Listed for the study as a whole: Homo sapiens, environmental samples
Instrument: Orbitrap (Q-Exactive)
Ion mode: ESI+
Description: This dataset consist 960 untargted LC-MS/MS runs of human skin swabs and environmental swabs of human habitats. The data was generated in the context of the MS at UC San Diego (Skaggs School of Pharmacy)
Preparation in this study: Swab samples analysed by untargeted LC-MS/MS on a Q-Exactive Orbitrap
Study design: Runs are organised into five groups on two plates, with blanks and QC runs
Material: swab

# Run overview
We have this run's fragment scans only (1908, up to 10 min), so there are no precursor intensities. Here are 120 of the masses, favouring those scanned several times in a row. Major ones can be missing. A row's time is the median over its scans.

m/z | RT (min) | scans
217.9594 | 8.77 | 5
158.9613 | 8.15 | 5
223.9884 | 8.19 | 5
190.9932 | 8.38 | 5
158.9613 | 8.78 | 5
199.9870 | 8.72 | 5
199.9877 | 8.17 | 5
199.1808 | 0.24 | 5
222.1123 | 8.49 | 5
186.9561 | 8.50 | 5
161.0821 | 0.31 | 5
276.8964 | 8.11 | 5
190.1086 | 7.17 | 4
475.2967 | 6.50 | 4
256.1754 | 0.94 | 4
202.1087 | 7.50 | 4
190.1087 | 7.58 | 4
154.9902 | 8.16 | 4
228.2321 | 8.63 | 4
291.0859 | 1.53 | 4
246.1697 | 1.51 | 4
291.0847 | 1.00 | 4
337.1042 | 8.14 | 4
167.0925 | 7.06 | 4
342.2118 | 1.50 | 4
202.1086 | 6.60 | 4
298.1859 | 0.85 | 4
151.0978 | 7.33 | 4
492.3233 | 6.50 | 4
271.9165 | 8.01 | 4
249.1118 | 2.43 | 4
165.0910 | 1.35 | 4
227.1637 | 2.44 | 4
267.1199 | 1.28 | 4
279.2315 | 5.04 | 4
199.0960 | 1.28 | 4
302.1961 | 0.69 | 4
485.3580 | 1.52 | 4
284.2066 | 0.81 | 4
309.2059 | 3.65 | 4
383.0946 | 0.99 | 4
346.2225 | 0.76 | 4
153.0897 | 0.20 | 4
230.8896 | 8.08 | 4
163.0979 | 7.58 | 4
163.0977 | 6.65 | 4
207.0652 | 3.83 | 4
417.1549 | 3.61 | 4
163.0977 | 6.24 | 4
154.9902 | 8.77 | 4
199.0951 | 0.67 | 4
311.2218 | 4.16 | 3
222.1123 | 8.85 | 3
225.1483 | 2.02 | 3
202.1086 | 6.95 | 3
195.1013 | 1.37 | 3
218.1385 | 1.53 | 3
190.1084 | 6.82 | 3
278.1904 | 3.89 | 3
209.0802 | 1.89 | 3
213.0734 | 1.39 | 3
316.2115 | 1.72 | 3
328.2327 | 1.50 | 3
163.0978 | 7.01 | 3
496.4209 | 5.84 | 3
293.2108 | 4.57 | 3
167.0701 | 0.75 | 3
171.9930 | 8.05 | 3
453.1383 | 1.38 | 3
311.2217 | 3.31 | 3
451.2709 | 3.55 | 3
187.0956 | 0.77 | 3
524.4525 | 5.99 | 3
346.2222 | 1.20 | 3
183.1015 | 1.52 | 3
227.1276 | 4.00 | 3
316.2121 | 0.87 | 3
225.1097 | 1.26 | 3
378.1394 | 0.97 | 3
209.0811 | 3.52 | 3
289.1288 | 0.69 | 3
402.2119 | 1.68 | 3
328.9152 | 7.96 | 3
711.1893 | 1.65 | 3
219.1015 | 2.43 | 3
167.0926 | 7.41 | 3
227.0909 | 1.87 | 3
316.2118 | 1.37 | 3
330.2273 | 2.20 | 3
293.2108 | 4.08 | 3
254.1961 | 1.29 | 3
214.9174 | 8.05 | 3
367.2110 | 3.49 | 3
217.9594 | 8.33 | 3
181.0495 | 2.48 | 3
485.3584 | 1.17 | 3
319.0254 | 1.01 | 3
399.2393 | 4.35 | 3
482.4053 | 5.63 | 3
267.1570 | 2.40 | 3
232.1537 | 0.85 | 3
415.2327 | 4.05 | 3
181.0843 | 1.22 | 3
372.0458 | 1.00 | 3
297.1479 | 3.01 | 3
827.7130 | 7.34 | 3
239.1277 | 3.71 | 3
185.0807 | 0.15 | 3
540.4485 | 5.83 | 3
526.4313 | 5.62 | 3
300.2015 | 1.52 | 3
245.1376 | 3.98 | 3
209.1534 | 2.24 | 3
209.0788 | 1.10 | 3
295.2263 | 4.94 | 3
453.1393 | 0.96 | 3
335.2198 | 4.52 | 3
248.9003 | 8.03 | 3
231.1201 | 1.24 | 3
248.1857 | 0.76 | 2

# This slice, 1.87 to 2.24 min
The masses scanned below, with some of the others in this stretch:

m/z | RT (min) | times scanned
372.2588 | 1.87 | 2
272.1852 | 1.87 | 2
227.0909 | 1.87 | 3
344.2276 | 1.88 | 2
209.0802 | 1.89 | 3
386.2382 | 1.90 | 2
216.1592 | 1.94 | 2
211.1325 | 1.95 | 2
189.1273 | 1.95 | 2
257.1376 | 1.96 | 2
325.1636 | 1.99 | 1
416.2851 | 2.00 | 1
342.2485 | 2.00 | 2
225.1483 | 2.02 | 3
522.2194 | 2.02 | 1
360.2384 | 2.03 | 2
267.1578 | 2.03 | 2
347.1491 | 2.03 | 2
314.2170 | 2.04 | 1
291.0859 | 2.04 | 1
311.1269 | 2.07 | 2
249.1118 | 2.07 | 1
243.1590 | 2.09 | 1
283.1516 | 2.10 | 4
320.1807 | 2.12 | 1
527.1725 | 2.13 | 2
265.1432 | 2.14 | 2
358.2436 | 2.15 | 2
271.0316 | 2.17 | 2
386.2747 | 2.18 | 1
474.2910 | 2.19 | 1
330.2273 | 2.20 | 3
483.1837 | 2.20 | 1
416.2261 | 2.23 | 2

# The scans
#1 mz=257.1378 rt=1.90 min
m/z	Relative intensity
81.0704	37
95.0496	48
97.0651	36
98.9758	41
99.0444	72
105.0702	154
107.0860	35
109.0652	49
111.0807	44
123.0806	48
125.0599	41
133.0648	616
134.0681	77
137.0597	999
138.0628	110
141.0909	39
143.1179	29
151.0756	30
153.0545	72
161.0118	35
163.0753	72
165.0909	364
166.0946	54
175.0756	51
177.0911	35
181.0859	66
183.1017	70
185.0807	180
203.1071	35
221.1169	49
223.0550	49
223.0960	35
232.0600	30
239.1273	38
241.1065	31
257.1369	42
C13H21O5+; most likely C13H20O5 as [M+H]+. No structure assigned. Confidence 0.96.
Possible structures for C13H20O5 [M+H]+ (probability): 18% 2-[4-(3-Hydroxypropyl)-2-methoxyphenoxy]-1,3-propanediol, COc1cc(CCCO)ccc1OC(CO)CO; 82% other
Fragment ions: 95.0496 C6H7O+; 99.0444 C5H7O2+; 105.0702 C8H9+; 109.0652 C7H9O+; 111.0807 C7H11O+; 123.0806 C8H11O+; 125.0599 C7H9O2+; 133.0648 C9H9O+; 137.0597 C8H9O2+; 153.0545 C8H9O3+; 163.0753 C10H11O2+; 165.0909 C10H13O2+; 175.0756 C11H11O2+; 181.0859 C10H13O3+; 183.1017 C10H15O3+; 185.0807 C9H13O4+; 221.1169 C13H17O3+; 257.1369 C13H21O5+ precursor

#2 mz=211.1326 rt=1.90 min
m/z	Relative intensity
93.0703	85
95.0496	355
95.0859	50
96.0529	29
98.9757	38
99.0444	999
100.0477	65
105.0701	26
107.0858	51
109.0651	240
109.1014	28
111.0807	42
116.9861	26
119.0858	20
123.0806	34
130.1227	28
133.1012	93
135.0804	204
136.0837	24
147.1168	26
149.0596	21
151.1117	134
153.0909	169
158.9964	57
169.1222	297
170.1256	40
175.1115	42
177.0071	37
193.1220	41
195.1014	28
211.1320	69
The ion is C12H19O3+. Confidence 1.00.
Fragment ions: 93.0703 C7H9+; 95.0496 C6H7O+; 95.0859 C7H11+; 99.0444 C5H7O2+; 107.0858 C8H11+; 109.0651 C7H9O+; 111.0807 C7H11O+; 135.0804 C9H11O+; 151.1117 C10H15O+; 153.0909 C9H13O2+; 169.1222 C10H17O2+; 175.1115 C12H15O+; 193.1220 C12H17O2+; 211.1320 C12H19O3+ precursor

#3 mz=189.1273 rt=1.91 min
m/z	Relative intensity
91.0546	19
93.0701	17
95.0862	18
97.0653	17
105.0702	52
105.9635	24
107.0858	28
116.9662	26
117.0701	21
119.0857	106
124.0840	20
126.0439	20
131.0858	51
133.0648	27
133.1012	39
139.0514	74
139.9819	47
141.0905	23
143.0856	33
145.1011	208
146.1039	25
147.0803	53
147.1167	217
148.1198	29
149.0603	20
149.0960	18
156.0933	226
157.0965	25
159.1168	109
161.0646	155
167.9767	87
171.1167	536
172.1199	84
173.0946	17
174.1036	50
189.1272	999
The ion is C13H17O+. Confidence 1.00.
Fragment ions: 105.0702 C8H9+; 107.0858 C8H11+; 119.0857 C9H11+; 131.0858 C10H11+; 133.0648 C9H9O+; 143.0856 C11H11+; 145.1011 C11H13+; 147.0803 C10H11O+; 147.1167 C11H15+; 156.0933 C12H12+•; 159.1168 C12H15+; 171.1167 C13H15+; 189.1272 C13H17O+ precursor

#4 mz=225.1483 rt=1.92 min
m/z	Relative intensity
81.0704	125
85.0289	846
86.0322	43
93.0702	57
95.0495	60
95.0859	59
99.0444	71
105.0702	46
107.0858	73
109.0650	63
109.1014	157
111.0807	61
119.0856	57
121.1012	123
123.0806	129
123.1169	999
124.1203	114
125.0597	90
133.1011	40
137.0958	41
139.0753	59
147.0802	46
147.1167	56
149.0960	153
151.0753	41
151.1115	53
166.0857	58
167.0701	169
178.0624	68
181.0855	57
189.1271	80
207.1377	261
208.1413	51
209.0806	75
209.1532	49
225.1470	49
The ion is C13H21O3+. Confidence 1.00.
Fragment ions: 81.0704 C6H9+; 85.0289 C4H5O2+; 93.0702 C7H9+; 95.0495 C6H7O+; 95.0859 C7H11+; 99.0444 C5H7O2+; 105.0702 C8H9+; 107.0858 C8H11+; 109.0650 C7H9O+; 109.1014 C8H13+; 111.0807 C7H11O+; 119.0856 C9H11+; 121.1012 C9H13+; 123.0806 C8H11O+; 123.1169 C9H15+; 125.0597 C7H9O2+; 137.0958 C9H13O+; 139.0753 C8H11O2+; 147.0802 C10H11O+; 147.1167 C11H15+; 149.0960 C10H13O+; 151.0753 C9H11O2+; 151.1115 C10H15O+; 167.0701 C9H11O3+; 181.0855 C10H13O3+; 189.1271 C13H17O+; 207.1377 C13H19O2+; 225.1470 C13H21O3+ precursor

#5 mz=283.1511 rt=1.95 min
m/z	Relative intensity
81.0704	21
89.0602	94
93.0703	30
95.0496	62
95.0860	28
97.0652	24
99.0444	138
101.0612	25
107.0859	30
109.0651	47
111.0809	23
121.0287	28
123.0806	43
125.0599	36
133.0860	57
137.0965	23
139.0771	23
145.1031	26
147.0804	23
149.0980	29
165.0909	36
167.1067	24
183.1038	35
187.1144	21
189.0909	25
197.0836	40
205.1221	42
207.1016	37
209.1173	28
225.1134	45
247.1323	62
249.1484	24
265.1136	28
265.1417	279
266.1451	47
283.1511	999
C13H24NaO5+; most likely C13H24O5 as [M+Na]+. No structure assigned. A better scan would help confirm this. Confidence 0.78.
Fragment ions: 81.0704 C6H9+; 89.0602 C4H9O2+; 93.0703 C7H9+; 95.0496 C6H7O+; 95.0860 C7H11+; 97.0652 C6H9O+; 99.0444 C5H7O2+; 107.0859 C8H11+; 109.0651 C7H9O+; 111.0809 C7H11O+; 121.0287 C7H5O2+; 123.0806 C8H11O+; 125.0599 C7H9O2+; 137.0965 C9H13O+; 147.0804 C10H11O+; 165.0909 C10H13O2+; 167.1067 C10H15O2+; 205.1221 C13H17O2+; 209.1173 C12H17O3+; 265.1417 C13H22NaO4+; 283.1511 C13H24NaO5+ precursor

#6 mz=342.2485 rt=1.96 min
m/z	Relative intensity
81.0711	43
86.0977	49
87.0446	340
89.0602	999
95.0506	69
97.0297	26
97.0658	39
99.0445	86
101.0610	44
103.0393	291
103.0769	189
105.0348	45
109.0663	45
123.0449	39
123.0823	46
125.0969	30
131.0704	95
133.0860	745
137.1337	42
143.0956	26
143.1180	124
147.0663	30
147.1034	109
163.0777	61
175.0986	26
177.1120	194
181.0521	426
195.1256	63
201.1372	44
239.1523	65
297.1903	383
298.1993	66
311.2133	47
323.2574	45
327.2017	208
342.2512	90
C15H36NO7+; most likely C15H32O7 as [M+NH4]+. No structure assigned. Confidence 0.74.
Fragment ions: 87.0446 C4H7O2+; 89.0602 C4H9O2+; 99.0445 C5H7O2+; 103.0393 C4H7O3+; 131.0704 C6H11O3+; 177.1120 C8H17O4+; 297.1903 C13H29O7+; 342.2512 C15H36NO7+ precursor

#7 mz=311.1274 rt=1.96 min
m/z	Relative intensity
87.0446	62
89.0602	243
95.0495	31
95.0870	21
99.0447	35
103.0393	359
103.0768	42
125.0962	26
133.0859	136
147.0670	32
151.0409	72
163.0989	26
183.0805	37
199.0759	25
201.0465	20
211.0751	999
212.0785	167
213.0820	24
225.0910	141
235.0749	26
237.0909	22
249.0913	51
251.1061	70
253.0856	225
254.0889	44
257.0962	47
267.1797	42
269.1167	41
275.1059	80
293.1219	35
Tentative composition C19H19O4+. This ion alone may not settle the call. Confidence 0.59.
Fragment ions: 87.0446 C4H7O2+; 103.0393 C4H7O3+; 211.0751 C14H11O2+; 225.0910 C15H13O2+; 249.0913 C17H13O2+; 251.1061 C17H15O2+; 253.0856 C16H13O3+; 257.0962 C19H13O+; 269.1167 C17H17O3+; 275.1059 C19H15O2+

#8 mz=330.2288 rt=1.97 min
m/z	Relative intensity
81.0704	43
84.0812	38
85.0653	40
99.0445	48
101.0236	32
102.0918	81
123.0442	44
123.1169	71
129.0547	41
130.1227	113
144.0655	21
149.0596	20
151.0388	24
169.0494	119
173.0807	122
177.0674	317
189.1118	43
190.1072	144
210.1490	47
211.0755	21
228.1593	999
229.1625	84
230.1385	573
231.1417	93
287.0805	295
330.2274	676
Tentative composition C17H32NO5+. A better scan would help confirm this. Confidence 0.56.
Possible structures for C17H31NO5 [M+H]+ (probability): 8% CCOC(=O)CCC(=O)OCCN1C(C)(C)CC(O)CC1(C)C (in silico); 5% CCOC(=O)CCC(=O)OC(C)N1C(C)(C)CC(O)CC1(C)C; 87% other
Fragment ions: 81.0704 C6H9+; 85.0653 C5H9O+; 99.0445 C5H7O2+; 102.0918 C5H12NO+; 123.0442 C7H7O2+; 123.1169 C9H15+; 129.0547 C6H9O3+; 130.1227 C7H16NO+; 169.0494 C8H9O4+; 173.0807 C8H13O4+; 189.1118 C9H17O4+; 190.1072 C8H16NO4+; 210.1490 C12H20NO2+; 228.1593 C12H22NO3+; 230.1385 C11H20NO4+; 330.2274 C17H32NO5+ precursor

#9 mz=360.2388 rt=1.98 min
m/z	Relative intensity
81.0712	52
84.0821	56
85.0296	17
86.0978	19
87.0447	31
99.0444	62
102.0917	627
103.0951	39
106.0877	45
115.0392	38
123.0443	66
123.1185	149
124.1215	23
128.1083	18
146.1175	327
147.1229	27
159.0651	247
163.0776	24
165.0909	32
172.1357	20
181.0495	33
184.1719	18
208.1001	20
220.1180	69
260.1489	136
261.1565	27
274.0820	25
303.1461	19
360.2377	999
C18H34NO6+; most likely C18H33NO6 as [M+H]+. No structure assigned. A better scan would help confirm this. Confidence 0.87.
Possible structures for C18H33NO6 [M+H]+ (probability): 10% COC(=O)CCC(=O)OCCOCCN1C(C)(C)CC(O)CC1(C)C (in silico); 6% COC(=O)CCC(=O)OC1CC(C)(C)N(OCC(C)(C)O)C(C)(C)C1; 84% other
Fragment ions: 87.0447 C4H7O2+; 99.0444 C5H7O2+; 102.0917 C5H12NO+; 115.0392 C5H7O3+; 123.0443 C7H7O2+; 146.1175 C7H16NO2+; 159.0651 C7H11O4+; 165.0909 C10H13O2+; 181.0495 C9H9O4+; 220.1180 C9H18NO5+; 260.1489 C12H22NO5+; 360.2377 C18H34NO6+ precursor

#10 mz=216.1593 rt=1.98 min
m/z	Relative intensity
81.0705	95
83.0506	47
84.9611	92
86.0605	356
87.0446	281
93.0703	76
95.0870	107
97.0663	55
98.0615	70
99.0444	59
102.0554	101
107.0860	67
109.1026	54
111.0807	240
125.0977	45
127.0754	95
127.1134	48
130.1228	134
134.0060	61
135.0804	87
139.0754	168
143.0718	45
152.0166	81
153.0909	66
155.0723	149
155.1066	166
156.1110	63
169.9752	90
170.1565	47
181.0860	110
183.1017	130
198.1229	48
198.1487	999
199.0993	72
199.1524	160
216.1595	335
C11H22NO3+; most likely C11H21NO3 as [M+H]+. No structure assigned. Confidence 0.91.
Fragment ions: 81.0705 C6H9+; 86.0605 C4H8NO+; 87.0446 C4H7O2+; 93.0703 C7H9+; 99.0444 C5H7O2+; 102.0554 C4H8NO2+; 107.0860 C8H11+; 111.0807 C7H11O+; 127.0754 C7H11O2+; 130.1228 C7H16NO+; 135.0804 C9H11O+; 139.0754 C8H11O2+; 153.0909 C9H13O2+; 155.1066 C9H15O2+; 198.1487 C11H20NO2+; 216.1595 C11H22NO3+ precursor

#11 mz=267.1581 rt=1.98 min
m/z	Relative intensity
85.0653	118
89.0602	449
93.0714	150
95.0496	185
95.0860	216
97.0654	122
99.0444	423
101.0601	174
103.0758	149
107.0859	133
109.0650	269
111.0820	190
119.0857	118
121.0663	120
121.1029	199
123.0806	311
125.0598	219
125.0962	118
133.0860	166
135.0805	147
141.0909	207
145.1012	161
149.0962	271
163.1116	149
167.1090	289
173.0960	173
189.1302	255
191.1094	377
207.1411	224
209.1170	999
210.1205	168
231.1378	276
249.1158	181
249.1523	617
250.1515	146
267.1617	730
C15H23O4+; most likely C15H22O4 as [M+H]+. No structure assigned. Confidence 0.80.
Fragment ions: 85.0653 C5H9O+; 95.0496 C6H7O+; 95.0860 C7H11+; 97.0654 C6H9O+; 99.0444 C5H7O2+; 101.0601 C5H9O2+; 103.0758 C5H11O2+; 107.0859 C8H11+; 109.0650 C7H9O+; 119.0857 C9H11+; 123.0806 C8H11O+; 125.0598 C7H9O2+; 135.0805 C9H11O+; 141.0909 C8H13O2+; 145.1012 C11H13+; 149.0962 C10H13O+; 163.1116 C11H15O+; 173.0960 C12H13O+; 209.1170 C12H17O3+; 231.1378 C15H19O2+; 267.1617 C15H23O4+ precursor

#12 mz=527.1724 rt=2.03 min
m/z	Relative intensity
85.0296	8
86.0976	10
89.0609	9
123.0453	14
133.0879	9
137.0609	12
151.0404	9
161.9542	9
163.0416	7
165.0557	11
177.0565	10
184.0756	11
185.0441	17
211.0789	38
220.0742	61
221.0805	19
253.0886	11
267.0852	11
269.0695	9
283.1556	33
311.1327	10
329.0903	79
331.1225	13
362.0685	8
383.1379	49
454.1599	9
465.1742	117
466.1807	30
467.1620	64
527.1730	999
Tentative composition C22H32NaO13+.

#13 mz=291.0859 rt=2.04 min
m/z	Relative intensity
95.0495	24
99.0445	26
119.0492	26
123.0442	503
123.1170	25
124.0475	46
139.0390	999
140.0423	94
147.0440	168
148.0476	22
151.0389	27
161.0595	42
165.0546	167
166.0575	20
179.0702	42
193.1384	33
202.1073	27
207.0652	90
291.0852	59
epicatechin, C15H14O6, [M+H]+, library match (level 2). SMILES Oc1cc(O)c2c(c1)OC(c1ccc(O)c(O)c1)C(O)C2 Ambiguous: 3`,4,4`,5,7-Pentahydroxyflavan (Oc1cc(O)c2c(c1)OC(c1ccc(O)c(O)c1)CC2O) fits too.
Fragment ions: 95.0495 C6H7O+; 119.0492 C8H7O+; 123.0442 C7H7O2+; 139.0390 C7H7O3+; 147.0440 C9H7O2+; 151.0389 C8H7O3+; 161.0595 C10H9O2+; 165.0546 C9H9O3+; 179.0702 C10H11O3+; 207.0652 C11H11O4+; 291.0852 C15H15O6+ precursor

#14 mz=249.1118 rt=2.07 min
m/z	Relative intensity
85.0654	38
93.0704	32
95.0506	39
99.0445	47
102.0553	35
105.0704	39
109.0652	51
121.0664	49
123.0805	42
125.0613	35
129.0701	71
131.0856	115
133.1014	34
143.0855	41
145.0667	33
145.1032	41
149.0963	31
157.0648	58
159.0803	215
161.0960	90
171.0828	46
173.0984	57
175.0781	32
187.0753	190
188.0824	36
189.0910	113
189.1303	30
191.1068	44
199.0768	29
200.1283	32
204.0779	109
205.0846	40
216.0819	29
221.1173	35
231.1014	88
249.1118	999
The ion is C14H17O4+. Confidence 1.00.
Fragment ions: 85.0654 C5H9O+; 93.0704 C7H9+; 99.0445 C5H7O2+; 105.0704 C8H9+; 109.0652 C7H9O+; 123.0805 C8H11O+; 129.0701 C10H9+; 131.0856 C10H11+; 143.0855 C11H11+; 149.0963 C10H13O+; 157.0648 C11H9O+; 159.0803 C11H11O+; 161.0960 C11H13O+; 187.0753 C12H11O2+; 189.0910 C12H13O2+; 191.1068 C12H15O2+; 204.0779 C12H12O3+•; 221.1173 C13H17O3+; 231.1014 C14H15O3+; 249.1118 C14H17O4+ precursor

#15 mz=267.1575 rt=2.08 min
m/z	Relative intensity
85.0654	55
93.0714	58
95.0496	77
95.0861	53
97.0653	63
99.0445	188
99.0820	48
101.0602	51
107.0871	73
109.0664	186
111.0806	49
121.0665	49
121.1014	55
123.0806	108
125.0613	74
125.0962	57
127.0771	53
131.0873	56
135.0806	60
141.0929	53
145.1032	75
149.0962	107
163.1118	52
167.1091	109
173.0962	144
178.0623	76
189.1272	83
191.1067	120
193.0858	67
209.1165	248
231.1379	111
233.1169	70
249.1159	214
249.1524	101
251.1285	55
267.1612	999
Losses from the precursor: 2 H2O to 231.1379. By mass alone: 149.0962 C10H13O+, 135.0806 C9H11O+, 123.0806 C8H11O+, 121.1014 C9H13+, 111.0806 C7H11O+, 101.0602 C5H9O2+, 99.0445 C5H7O2+, 97.0653 C6H9O+, 95.0861 C7H11+, 85.0654 C5H9O+. Formula: undetermined. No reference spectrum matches.

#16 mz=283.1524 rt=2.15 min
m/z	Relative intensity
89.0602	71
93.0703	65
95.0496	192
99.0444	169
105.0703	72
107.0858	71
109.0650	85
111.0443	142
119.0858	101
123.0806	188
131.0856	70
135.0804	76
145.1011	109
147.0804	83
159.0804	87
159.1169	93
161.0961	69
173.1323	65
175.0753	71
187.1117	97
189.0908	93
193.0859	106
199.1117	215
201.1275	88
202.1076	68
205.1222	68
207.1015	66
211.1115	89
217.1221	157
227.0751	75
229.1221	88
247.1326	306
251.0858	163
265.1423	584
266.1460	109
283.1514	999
Losses from the precursor: H2O to 265.1423, 2 H2O to 247.1326, 3 H2O to 229.1221. By mass alone: 173.1323 C13H17+, 159.1169 C12H15+, 145.1011 C11H13+, 131.0856 C10H11+, 123.0806 C8H11O+, 119.0858 C9H11+, 111.0443 C6H7O2+, 109.0650 C7H9O+, 107.0858 C8H11+, 105.0703 C8H9+, 99.0444 C5H7O2+, 95.0496 C6H7O+, 93.0703 C7H9+, 89.0602 C4H9O2+. Formula: undetermined. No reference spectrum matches.

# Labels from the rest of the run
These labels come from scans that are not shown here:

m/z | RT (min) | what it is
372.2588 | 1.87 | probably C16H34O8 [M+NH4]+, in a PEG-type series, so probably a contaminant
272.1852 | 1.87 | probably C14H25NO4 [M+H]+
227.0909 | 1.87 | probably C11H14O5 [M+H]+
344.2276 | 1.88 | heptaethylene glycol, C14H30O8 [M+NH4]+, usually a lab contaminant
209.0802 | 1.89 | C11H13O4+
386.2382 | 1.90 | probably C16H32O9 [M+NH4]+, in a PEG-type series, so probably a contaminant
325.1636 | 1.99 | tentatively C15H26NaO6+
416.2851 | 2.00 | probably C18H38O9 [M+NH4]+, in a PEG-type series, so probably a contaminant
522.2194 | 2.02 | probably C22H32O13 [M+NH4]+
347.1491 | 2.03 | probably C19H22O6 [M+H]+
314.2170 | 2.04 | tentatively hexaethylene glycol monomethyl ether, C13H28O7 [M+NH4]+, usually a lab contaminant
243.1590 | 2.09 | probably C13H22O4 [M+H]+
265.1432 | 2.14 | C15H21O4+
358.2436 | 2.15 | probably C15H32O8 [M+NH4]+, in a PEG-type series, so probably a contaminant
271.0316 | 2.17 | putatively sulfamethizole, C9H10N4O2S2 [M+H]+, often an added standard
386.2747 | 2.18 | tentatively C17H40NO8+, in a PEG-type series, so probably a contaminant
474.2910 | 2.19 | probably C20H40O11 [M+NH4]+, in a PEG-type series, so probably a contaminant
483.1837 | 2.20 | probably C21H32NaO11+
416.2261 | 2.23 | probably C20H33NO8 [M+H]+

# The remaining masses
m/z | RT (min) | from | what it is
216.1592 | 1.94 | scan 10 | probably C11H21NO3 [M+H]+
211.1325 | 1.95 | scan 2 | C12H19O3+
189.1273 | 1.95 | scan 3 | C13H17O+
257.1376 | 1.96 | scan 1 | probably C13H20O5 [M+H]+
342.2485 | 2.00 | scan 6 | probably C15H32O7 [M+NH4]+, in a PEG-type series, so probably a contaminant
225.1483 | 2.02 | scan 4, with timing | probably [M+H-H2O]+ of the molecule that gives 243.1590 (C13H22O4)
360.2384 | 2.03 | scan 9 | probably C18H33NO6 [M+H]+
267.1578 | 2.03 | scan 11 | probably C15H22O4 [M+H]+
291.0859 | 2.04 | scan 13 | putatively epicatechin or an isomer, C15H14O6 [M+H]+
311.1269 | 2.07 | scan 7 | tentatively C19H19O4+
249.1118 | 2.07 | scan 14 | C14H17O4+
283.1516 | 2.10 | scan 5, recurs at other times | probably C13H24O5 [M+Na]+ (perhaps background, or a peak's tail)
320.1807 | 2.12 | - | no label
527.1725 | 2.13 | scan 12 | tentatively C22H32NaO13+
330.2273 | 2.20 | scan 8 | tentatively C17H32NO5+

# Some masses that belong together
- At 2.09 min, 2 masses probably come from one molecule, C13H22O4: 243.1590 [M+H]+ and 225.1483 [M+H-H2O]+.